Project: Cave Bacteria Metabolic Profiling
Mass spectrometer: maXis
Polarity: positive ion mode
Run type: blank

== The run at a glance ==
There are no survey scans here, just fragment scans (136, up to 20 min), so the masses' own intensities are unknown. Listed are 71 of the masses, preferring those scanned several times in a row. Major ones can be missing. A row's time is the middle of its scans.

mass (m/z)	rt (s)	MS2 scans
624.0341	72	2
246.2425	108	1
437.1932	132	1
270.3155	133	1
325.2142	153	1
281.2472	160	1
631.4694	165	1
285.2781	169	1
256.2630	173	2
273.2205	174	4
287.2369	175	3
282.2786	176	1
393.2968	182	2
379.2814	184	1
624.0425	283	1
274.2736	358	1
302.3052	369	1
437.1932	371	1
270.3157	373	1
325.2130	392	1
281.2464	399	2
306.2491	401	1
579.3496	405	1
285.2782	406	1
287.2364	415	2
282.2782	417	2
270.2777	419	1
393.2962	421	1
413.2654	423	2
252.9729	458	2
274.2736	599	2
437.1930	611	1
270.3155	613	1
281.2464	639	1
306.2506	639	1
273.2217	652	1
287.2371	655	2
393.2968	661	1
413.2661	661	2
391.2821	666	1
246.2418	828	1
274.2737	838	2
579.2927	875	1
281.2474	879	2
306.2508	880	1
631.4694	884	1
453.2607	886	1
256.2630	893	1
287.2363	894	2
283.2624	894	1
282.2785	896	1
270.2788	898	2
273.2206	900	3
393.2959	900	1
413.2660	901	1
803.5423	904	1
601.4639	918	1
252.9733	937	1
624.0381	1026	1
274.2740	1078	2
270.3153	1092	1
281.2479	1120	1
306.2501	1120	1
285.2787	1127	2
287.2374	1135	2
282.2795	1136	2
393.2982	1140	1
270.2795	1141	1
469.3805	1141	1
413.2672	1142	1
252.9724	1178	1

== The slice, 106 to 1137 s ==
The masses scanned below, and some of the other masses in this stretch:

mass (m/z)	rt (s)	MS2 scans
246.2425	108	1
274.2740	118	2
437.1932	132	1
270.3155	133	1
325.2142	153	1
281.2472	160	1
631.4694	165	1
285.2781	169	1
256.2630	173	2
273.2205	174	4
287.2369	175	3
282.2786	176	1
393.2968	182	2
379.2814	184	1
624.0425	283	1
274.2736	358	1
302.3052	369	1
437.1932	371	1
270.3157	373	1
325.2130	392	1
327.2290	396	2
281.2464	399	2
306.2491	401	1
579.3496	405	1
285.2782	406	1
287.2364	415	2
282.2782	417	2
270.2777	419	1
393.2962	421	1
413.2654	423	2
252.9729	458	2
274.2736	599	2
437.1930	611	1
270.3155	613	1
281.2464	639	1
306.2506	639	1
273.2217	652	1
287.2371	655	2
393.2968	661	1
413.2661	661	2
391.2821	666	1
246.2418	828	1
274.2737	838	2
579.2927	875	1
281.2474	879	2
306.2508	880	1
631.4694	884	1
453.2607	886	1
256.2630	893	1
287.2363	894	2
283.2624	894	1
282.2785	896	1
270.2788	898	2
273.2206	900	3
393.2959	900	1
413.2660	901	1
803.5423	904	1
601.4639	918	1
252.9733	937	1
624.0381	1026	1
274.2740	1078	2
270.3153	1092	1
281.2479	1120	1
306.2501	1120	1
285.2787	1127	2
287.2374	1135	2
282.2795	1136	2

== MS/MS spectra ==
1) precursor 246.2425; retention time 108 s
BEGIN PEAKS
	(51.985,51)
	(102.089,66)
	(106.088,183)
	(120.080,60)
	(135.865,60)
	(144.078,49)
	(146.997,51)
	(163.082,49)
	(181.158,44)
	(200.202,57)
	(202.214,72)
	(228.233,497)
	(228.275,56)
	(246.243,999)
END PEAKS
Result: Ion C14H32NO2+, likely [M+H]+ of C14H31NO2; structure open. Estimated probability 0.74.
Possible structures for C14H28O2 [M+NH4]+ (probability): 10% Myristic acid, CCCCCCCCCCCCCC(=O)O | 90% not listed
Peaks: m/z 106.088 C4H12NO2+ loss of C10H20 | m/z 200.202 C12H26NO+ loss of C2H6O | m/z 202.214 C12H28NO+ loss of C2H4O | m/z 228.233 C14H30NO+ loss of H2O | m/z 246.243 C14H32NO2+ (precursor)

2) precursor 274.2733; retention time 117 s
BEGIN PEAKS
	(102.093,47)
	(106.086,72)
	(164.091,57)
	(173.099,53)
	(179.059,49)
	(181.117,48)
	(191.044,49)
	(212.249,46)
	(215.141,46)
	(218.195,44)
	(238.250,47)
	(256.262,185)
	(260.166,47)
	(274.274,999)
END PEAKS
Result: Tentative composition C16H36NO2+.

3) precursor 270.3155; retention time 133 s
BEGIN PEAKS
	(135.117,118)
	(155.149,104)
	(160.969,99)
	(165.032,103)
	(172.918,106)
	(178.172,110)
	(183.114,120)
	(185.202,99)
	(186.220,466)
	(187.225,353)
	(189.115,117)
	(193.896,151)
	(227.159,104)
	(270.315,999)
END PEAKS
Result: Tentative composition C18H40N+.

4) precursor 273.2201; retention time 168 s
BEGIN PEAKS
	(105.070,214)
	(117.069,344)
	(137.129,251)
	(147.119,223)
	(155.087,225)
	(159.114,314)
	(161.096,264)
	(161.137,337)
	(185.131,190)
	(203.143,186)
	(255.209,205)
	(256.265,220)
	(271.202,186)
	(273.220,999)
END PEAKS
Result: Tentative composition C19H29O+.

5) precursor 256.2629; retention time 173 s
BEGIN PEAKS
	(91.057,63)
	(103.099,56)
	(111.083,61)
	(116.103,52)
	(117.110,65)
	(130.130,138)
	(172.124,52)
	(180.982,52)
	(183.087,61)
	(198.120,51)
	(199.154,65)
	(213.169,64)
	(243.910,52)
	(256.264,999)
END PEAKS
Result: Tentative composition C16H34NO+. This scan alone may not settle the call.

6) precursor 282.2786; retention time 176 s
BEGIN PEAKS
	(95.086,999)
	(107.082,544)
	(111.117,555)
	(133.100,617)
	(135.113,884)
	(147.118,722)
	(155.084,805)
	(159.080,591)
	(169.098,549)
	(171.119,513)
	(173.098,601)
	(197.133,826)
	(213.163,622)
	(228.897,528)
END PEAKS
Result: Tentative composition C18H36NO+. Much of the strong signal is not assigned to this ion.

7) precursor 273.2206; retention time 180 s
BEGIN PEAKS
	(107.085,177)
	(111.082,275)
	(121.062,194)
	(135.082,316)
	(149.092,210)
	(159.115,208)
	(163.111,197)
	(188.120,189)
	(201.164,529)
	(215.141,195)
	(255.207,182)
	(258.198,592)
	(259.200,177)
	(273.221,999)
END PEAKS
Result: Ion formula C19H29O+; adduct and structure open. Estimated probability 0.99.
Peaks: m/z 107.085 C8H11+ loss of C11H18O | m/z 111.082 C7H11O+ loss of C12H18 | m/z 135.082 C9H11O+ loss of C10H18 | m/z 163.111 C11H15O+ loss of C8H14 | m/z 201.164 C15H21+ loss of C4H8O | m/z 215.141 C15H19O+ loss of C4H10 | m/z 273.221 C19H29O+ (precursor)

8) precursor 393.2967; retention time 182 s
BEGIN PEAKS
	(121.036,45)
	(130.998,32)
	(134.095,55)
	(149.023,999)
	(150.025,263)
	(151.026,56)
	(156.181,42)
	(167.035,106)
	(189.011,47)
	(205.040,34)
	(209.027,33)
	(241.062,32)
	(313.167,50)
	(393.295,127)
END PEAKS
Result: Tentative composition C22H42NaO4+. This scan alone may not settle the call.

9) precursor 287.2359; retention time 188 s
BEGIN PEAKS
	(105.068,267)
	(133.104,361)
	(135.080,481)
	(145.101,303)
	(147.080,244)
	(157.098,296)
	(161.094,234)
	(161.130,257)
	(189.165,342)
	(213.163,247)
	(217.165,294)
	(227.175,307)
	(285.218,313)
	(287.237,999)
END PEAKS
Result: Ion formula C20H31O+; adduct and structure open. Estimated probability 0.97.
Peaks: m/z 105.068 C8H9+ loss of C12H22O | m/z 135.080 C9H11O+ loss of C11H20 | m/z 145.101 C11H13+ loss of C9H18O | m/z 147.080 C10H11O+ loss of C10H20 | m/z 189.165 C14H21+ loss of C6H10O | m/z 213.163 C16H21+ loss of C4H10O | m/z 287.237 C20H31O+ (precursor)

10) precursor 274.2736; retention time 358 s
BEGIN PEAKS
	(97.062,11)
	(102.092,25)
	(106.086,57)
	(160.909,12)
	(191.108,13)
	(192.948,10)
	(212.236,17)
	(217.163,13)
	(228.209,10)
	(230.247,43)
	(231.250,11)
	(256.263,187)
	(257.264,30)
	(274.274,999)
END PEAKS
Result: Ion C16H36NO2+, likely [M+H]+ of C16H35NO2; structure open. Estimated probability 0.75.
Possible structures (probability): 9% Lauryldiethanolamine, CCCCCCCCCCCCN(CCO)CCO as [M+H]+ | 7% Palmitic acid, CCCCCCCCCCCCCCCC(=O)O as [M+NH4]+ | 84% not listed
Peaks: m/z 102.092 C5H12NO+ loss of C11H24O | m/z 106.086 C4H12NO2+ loss of C12H24 | m/z 212.236 C14H30N+ loss of C2H6O2 | m/z 230.247 C14H32NO+ loss of C2H4O | m/z 256.263 C16H34NO+ loss of H2O | m/z 274.274 C16H36NO2+ (precursor)

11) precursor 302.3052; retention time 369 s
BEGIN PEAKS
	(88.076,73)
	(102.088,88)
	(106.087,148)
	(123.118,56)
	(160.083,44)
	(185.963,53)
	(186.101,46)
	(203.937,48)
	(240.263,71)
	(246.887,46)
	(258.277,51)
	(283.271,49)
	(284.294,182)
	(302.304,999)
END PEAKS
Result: Tentative composition C18H40NO2+.

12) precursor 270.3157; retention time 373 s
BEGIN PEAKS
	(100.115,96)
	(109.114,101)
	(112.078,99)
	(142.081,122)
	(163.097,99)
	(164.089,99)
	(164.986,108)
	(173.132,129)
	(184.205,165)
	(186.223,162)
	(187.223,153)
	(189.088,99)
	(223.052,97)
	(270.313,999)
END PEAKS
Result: Tentative composition C18H40N+.

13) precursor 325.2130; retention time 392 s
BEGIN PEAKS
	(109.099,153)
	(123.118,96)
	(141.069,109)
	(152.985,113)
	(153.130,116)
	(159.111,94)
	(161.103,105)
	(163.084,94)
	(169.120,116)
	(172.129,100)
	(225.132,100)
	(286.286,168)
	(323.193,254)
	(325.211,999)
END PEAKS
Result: Small ions: 123.118 C9H15+. No formula scored well. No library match.

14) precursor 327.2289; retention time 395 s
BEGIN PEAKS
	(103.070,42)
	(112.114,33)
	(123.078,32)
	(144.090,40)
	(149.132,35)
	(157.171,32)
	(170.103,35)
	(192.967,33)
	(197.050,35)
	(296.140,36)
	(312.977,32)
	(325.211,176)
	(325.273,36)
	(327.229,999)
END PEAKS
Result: Tentative composition C20H32NaO2+. Another ion of the same compound would help confirm this.

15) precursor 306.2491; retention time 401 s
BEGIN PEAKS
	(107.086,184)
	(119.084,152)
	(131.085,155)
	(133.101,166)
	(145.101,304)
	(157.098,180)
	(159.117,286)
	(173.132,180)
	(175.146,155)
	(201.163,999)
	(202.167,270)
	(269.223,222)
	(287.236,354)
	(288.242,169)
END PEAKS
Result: Ion formula C20H33O2+; adduct and structure open. The selected precursor is its M+1 isotope peak. Estimated probability 0.92.

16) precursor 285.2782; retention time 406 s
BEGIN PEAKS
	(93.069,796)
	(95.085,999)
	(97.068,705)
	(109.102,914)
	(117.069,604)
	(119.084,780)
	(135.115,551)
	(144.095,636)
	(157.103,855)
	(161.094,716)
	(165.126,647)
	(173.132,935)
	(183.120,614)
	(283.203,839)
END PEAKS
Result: Tentative composition C18H37O2+. Much of the strong signal is not assigned to this ion.

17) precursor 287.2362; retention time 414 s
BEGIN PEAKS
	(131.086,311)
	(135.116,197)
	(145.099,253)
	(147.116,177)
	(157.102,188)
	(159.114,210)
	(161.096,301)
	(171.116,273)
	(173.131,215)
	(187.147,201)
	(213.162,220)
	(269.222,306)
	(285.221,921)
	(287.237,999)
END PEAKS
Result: Ion formula C20H31O+; adduct and structure open. Estimated probability 1.00.
Peaks: m/z 131.086 C10H11+ loss of C10H20O | m/z 135.116 C10H15+ loss of C10H16O | m/z 145.099 C11H13+ loss of C9H18O | m/z 147.116 C11H15+ loss of C9H16O | m/z 157.102 C12H13+ loss of C8H18O | m/z 161.096 C11H13O+ loss of C9H18 | m/z 171.116 C13H15+ loss of C7H16O | m/z 173.131 C13H17+ loss of C7H14O | m/z 187.147 C14H19+ loss of C6H12O | m/z 213.162 C16H21+ loss of C4H10O | m/z 287.237 C20H31O+ (precursor)

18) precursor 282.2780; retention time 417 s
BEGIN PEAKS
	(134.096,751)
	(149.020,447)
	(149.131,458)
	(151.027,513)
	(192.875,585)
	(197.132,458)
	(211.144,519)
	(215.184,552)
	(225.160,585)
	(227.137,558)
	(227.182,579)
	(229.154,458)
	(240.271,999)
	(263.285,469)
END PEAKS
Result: Tentative composition C18H36NO+. This scan alone may not settle the call. Much of the strong signal is not assigned to this ion.

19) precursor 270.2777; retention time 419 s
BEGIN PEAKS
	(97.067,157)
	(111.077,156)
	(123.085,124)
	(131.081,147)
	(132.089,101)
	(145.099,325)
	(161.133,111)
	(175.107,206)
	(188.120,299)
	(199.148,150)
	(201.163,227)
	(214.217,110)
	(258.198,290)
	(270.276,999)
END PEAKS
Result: Neutral losses: C4H8 to 214.217. No formula scored well. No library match.

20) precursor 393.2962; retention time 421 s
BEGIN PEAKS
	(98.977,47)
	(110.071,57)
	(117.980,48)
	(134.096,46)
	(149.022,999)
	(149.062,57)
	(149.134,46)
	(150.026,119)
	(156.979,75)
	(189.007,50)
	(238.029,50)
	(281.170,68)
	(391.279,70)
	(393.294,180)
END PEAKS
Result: Ion C22H42NaO4+, likely [M+Na]+ of C22H42O4; structure open. This scan alone may not settle the call. Estimated probability 0.77.
Possible structures for C22H42O4 [M+Na]+ (probability): 16% Dioctyl adipate, CCCCCCCCOC(=O)CCCCC(=O)OCCCCCCCC | 84% not listed
Peaks: m/z 149.134 C11H17+ | m/z 281.170 C14H26NaO4+ loss of C8H16 | m/z 393.294 C22H42NaO4+ (precursor)

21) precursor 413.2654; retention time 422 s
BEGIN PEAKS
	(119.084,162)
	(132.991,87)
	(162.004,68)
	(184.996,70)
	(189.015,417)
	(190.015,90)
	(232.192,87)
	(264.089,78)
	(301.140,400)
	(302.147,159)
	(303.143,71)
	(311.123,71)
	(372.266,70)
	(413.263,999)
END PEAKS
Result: Tentative composition C24H38NaO4+.

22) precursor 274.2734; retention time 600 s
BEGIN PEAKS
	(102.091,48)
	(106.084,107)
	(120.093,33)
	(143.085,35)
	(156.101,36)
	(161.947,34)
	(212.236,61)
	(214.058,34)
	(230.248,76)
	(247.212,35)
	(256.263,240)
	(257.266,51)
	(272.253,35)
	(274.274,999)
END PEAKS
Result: Tentative composition C16H36NO2+.

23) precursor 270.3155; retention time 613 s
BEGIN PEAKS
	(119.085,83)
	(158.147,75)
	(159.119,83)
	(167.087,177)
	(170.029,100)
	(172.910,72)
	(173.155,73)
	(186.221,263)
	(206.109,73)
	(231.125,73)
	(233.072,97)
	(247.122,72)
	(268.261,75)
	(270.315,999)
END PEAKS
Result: Tentative composition C18H40N+.

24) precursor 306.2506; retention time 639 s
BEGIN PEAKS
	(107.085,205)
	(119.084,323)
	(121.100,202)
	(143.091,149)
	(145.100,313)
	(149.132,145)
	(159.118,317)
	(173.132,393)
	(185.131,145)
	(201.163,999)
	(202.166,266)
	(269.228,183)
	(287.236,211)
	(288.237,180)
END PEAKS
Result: Tentative composition C20H33O2+. The selected precursor is its M+1 isotope peak. Estimated probability 0.90.

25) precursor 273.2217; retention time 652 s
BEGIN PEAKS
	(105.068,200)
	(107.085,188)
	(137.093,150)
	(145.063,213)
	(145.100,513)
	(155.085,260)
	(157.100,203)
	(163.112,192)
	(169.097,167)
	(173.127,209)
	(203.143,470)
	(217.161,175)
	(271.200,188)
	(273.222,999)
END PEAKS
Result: Tentative composition C19H29O+. Estimated probability 0.81.
Peaks: m/z 105.068 C8H9+ loss of C11H20O | m/z 107.085 C8H11+ loss of C11H18O | m/z 145.063 C10H9O+ loss of C9H20 | m/z 145.100 C11H13+ loss of C8H16O | m/z 157.100 C12H13+ loss of C7H16O | m/z 163.112 C11H15O+ loss of C8H14 | m/z 203.143 C14H19O+ loss of C5H10 | m/z 217.161 C15H21O+ loss of C4H8 | m/z 273.222 C19H29O+ (precursor)

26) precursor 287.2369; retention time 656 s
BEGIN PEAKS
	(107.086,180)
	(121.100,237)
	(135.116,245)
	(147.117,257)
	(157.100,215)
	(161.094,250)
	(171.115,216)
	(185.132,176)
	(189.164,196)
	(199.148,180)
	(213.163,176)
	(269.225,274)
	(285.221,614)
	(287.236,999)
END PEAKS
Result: Ion formula C20H31O+; adduct and structure open. Estimated probability 1.00.
Peaks: m/z 107.086 C8H11+ loss of C12H20O | m/z 121.100 C9H13+ loss of C11H18O | m/z 135.116 C10H15+ loss of C10H16O | m/z 147.117 C11H15+ loss of C9H16O | m/z 157.100 C12H13+ loss of C8H18O | m/z 161.094 C11H13O+ loss of C9H18 | m/z 171.115 C13H15+ loss of C7H16O | m/z 185.132 C14H17+ loss of C6H14O | m/z 189.164 C14H21+ loss of C6H10O | m/z 199.148 C15H19+ loss of C5H12O | m/z 213.163 C16H21+ loss of C4H10O | m/z 269.225 C20H29+ loss of H2O | m/z 287.236 C20H31O+ (precursor)

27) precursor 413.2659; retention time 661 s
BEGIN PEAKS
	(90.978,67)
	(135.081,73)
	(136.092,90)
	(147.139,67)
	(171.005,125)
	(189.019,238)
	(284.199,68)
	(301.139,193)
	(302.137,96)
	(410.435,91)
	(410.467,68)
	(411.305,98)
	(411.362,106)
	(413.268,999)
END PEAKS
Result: Tentative composition C24H38NaO4+.

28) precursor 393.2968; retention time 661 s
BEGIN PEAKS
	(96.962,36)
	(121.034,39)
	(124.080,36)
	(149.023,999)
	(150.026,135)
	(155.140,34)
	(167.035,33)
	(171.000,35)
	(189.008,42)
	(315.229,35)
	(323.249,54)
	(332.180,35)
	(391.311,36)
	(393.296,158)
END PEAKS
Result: Tentative composition C22H42NaO4+. This scan alone may not settle the call.

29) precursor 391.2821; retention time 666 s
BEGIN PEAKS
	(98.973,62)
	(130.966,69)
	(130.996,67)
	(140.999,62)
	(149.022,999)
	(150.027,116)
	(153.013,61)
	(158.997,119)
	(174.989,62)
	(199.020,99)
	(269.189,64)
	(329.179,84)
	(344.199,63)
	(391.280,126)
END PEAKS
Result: Tentative composition C24H39O4+. Estimated probability 0.82. Class: Benzene and substituted derivatives. This scan alone may not settle the call.
Peaks: m/z 149.022 C8H5O3+ | m/z 391.280 C24H39O4+ (precursor)

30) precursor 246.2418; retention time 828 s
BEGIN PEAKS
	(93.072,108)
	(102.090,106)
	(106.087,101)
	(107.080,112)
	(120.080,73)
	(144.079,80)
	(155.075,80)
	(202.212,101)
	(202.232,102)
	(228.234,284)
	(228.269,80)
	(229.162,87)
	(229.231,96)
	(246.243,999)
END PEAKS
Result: Tentative composition C14H32NO2+.

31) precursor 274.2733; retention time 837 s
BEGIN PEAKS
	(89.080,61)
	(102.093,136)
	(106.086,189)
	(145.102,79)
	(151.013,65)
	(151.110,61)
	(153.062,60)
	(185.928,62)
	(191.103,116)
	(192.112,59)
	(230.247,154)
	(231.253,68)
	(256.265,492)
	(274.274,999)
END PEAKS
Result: Ion formula C16H36NO2+; adduct and structure open. Estimated probability 0.94.
Possible structures (probability): 24% Palmitic acid, CCCCCCCCCCCCCCCC(=O)O as [M+NH4]+ | 11% Lauryldiethanolamine, CCCCCCCCCCCCN(CCO)CCO as [M+H]+ | 65% not listed
Peaks: m/z 102.093 C5H12NO+ loss of C11H24O | m/z 106.086 C4H12NO2+ loss of C12H24 | m/z 230.247 C14H32NO+ loss of C2H4O | m/z 256.265 C16H34NO+ loss of H2O | m/z 274.274 C16H36NO2+ (precursor)

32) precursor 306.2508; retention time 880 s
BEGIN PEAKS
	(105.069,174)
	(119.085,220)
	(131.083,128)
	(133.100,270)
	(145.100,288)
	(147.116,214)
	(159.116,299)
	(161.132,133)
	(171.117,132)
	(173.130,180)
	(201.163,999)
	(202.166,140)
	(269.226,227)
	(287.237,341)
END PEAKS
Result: Tentative composition C20H33O2+. The selected precursor is its M+1 isotope peak. Estimated probability 0.80.

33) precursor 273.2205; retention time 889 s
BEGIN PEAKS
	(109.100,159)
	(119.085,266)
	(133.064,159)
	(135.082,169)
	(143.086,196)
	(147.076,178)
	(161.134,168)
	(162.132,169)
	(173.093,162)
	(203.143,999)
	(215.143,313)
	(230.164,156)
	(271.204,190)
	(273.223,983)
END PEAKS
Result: Ion formula C19H29O+; adduct and structure open. Estimated probability 0.95.
Possible structures for C19H28O [M+H]+ (probability): 15% CC(=O)c1cc2c(cc1C(C)C)C(C)(C)CCC2(C)C | 5% CCCc1cc2c(cc1C(C)=O)C(C)(C)CCC2(C)C | 80% not listed
Peaks: m/z 109.100 C8H13+ loss of C11H16O | m/z 119.085 C9H11+ loss of C10H18O | m/z 133.064 C9H9O+ loss of C10H20 | m/z 135.082 C9H11O+ loss of C10H18 | m/z 143.086 C11H11+ loss of C8H18O | m/z 161.134 C12H17+ loss of C7H12O | m/z 203.143 C14H19O+ loss of C5H10 | m/z 215.143 C15H19O+ loss of C4H10 | m/z 273.223 C19H29O+ (precursor)

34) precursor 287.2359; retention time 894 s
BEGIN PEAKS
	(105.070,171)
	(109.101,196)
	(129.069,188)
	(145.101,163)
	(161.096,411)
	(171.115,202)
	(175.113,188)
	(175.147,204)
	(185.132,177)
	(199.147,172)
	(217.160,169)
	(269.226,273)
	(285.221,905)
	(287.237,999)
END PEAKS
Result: Ion formula C20H31O+; adduct and structure open. Estimated probability 1.00.
Peaks: m/z 105.070 C8H9+ loss of C12H22O | m/z 109.101 C8H13+ loss of C12H18O | m/z 129.069 C10H9+ loss of C10H22O | m/z 145.101 C11H13+ loss of C9H18O | m/z 161.096 C11H13O+ loss of C9H18 | m/z 175.113 C12H15O+ loss of C8H16 | m/z 175.147 C13H19+ loss of C7H12O | m/z 185.132 C14H17+ loss of C6H14O | m/z 199.147 C15H19+ loss of C5H12O | m/z 217.160 C15H21O+ loss of C5H10 | m/z 269.226 C20H29+ loss of H2O | m/z 287.237 C20H31O+ (precursor)

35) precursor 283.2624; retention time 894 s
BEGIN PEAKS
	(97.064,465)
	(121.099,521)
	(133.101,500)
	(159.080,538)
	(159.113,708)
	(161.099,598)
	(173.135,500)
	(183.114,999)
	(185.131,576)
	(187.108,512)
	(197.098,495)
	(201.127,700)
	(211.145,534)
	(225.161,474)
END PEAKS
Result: Tentative composition C18H35O2+. This scan alone may not settle the call. Much of the strong signal is not assigned to this ion.

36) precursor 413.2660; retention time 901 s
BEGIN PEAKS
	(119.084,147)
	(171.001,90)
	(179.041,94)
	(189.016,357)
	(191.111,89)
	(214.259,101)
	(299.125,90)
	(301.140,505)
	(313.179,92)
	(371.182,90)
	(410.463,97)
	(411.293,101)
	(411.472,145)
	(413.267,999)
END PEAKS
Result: Tentative composition C24H38NaO4+.

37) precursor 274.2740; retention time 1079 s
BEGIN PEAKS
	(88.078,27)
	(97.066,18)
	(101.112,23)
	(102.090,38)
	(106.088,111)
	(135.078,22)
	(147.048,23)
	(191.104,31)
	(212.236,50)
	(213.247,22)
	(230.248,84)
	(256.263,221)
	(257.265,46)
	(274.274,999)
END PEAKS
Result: Ion C16H36NO2+, likely [M+H]+ of C16H35NO2; structure open. Estimated probability 0.74.
Possible structures (probability): 24% Lauryldiethanolamine, CCCCCCCCCCCCN(CCO)CCO as [M+H]+ | 13% Palmitic acid, CCCCCCCCCCCCCCCC(=O)O as [M+NH4]+ | 63% not listed
Peaks: m/z 97.066 C6H9O+ | m/z 102.090 C5H12NO+ loss of C11H24O | m/z 106.088 C4H12NO2+ loss of C12H24 | m/z 212.236 C14H30N+ loss of C2H6O2 | m/z 230.248 C14H32NO+ loss of C2H4O | m/z 256.263 C16H34NO+ loss of H2O | m/z 274.274 C16H36NO2+ (precursor)

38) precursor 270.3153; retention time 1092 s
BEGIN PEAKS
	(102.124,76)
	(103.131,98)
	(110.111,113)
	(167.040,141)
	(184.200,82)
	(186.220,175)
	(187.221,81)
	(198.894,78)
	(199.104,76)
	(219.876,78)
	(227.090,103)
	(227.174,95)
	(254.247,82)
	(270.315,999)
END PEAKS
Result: Tentative composition C18H40N+.

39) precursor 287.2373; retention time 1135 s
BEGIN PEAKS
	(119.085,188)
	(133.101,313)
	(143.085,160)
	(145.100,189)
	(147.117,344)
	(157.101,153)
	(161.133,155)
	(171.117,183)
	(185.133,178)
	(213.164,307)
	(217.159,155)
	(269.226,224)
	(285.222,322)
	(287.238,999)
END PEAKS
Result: Ion formula C20H31O+; adduct and structure open. Estimated probability 1.00.
Peaks: m/z 119.085 C9H11+ loss of C11H20O | m/z 133.101 C10H13+ loss of C10H18O | m/z 143.085 C11H11+ loss of C9H20O | m/z 145.100 C11H13+ loss of C9H18O | m/z 147.117 C11H15+ loss of C9H16O | m/z 157.101 C12H13+ loss of C8H18O | m/z 161.133 C12H17+ loss of C8H14O | m/z 171.117 C13H15+ loss of C7H16O | m/z 185.133 C14H17+ loss of C6H14O | m/z 213.164 C16H21+ loss of C4H10O | m/z 217.159 C15H21O+ loss of C5H10 | m/z 269.226 C20H29+ loss of H2O | m/z 287.238 C20H31O+ (precursor)

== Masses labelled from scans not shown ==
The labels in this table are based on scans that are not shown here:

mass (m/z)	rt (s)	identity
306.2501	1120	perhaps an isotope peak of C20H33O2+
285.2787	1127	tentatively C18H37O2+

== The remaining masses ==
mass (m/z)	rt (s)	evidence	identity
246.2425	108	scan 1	probably C14H31NO2 [M+H]+
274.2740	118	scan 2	tentatively C16H36NO2+
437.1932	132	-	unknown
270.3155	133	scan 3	tentatively C18H40N+
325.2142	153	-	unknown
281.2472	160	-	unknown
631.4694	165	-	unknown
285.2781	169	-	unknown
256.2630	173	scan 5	tentatively C16H34NO+
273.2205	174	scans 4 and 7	tentatively C19H29O+
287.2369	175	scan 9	C20H31O+
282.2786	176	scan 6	tentatively C18H36NO+ (the spectrum may be mixed)
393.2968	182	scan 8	tentatively C22H42NaO4+
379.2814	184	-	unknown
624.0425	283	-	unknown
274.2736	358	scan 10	probably C16H35NO2 [M+H]+
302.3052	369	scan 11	tentatively C18H40NO2+
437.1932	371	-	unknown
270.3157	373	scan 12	tentatively C18H40N+
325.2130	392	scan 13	unknown
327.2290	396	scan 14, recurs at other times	tentatively C20H32NaO2+ (perhaps background, or a peak's tail)
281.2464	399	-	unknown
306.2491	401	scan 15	perhaps an isotope peak of C20H33O2+
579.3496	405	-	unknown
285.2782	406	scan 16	tentatively C18H37O2+ (the spectrum may be mixed)
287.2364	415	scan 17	C20H31O+
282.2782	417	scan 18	tentatively C18H36NO+ (the spectrum may be mixed)
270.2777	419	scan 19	unknown
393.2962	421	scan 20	probably C22H42O4 [M+Na]+
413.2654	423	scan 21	tentatively C24H38NaO4+
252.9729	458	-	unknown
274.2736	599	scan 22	tentatively C16H36NO2+
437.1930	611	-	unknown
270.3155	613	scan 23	tentatively C18H40N+
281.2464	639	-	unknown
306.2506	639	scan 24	perhaps an isotope peak of C20H33O2+
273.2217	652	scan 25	tentatively C19H29O+
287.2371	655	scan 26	C20H31O+
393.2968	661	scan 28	tentatively C22H42NaO4+
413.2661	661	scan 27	tentatively C24H38NaO4+
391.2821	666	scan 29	tentatively C24H39O4+
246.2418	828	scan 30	tentatively C14H32NO2+
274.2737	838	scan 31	C16H36NO2+
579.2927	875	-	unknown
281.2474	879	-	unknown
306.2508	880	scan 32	perhaps an isotope peak of C20H33O2+
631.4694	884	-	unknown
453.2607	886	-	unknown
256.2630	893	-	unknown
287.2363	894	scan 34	C20H31O+
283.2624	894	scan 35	tentatively C18H35O2+ (the spectrum may be mixed)
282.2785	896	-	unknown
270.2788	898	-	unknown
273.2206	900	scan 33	C19H29O+
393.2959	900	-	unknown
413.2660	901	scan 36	tentatively C24H38NaO4+
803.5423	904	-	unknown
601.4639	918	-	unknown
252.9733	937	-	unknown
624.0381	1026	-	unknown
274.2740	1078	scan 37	probably C16H35NO2 [M+H]+
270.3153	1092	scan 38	tentatively C18H40N+
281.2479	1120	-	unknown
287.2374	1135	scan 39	C20H31O+
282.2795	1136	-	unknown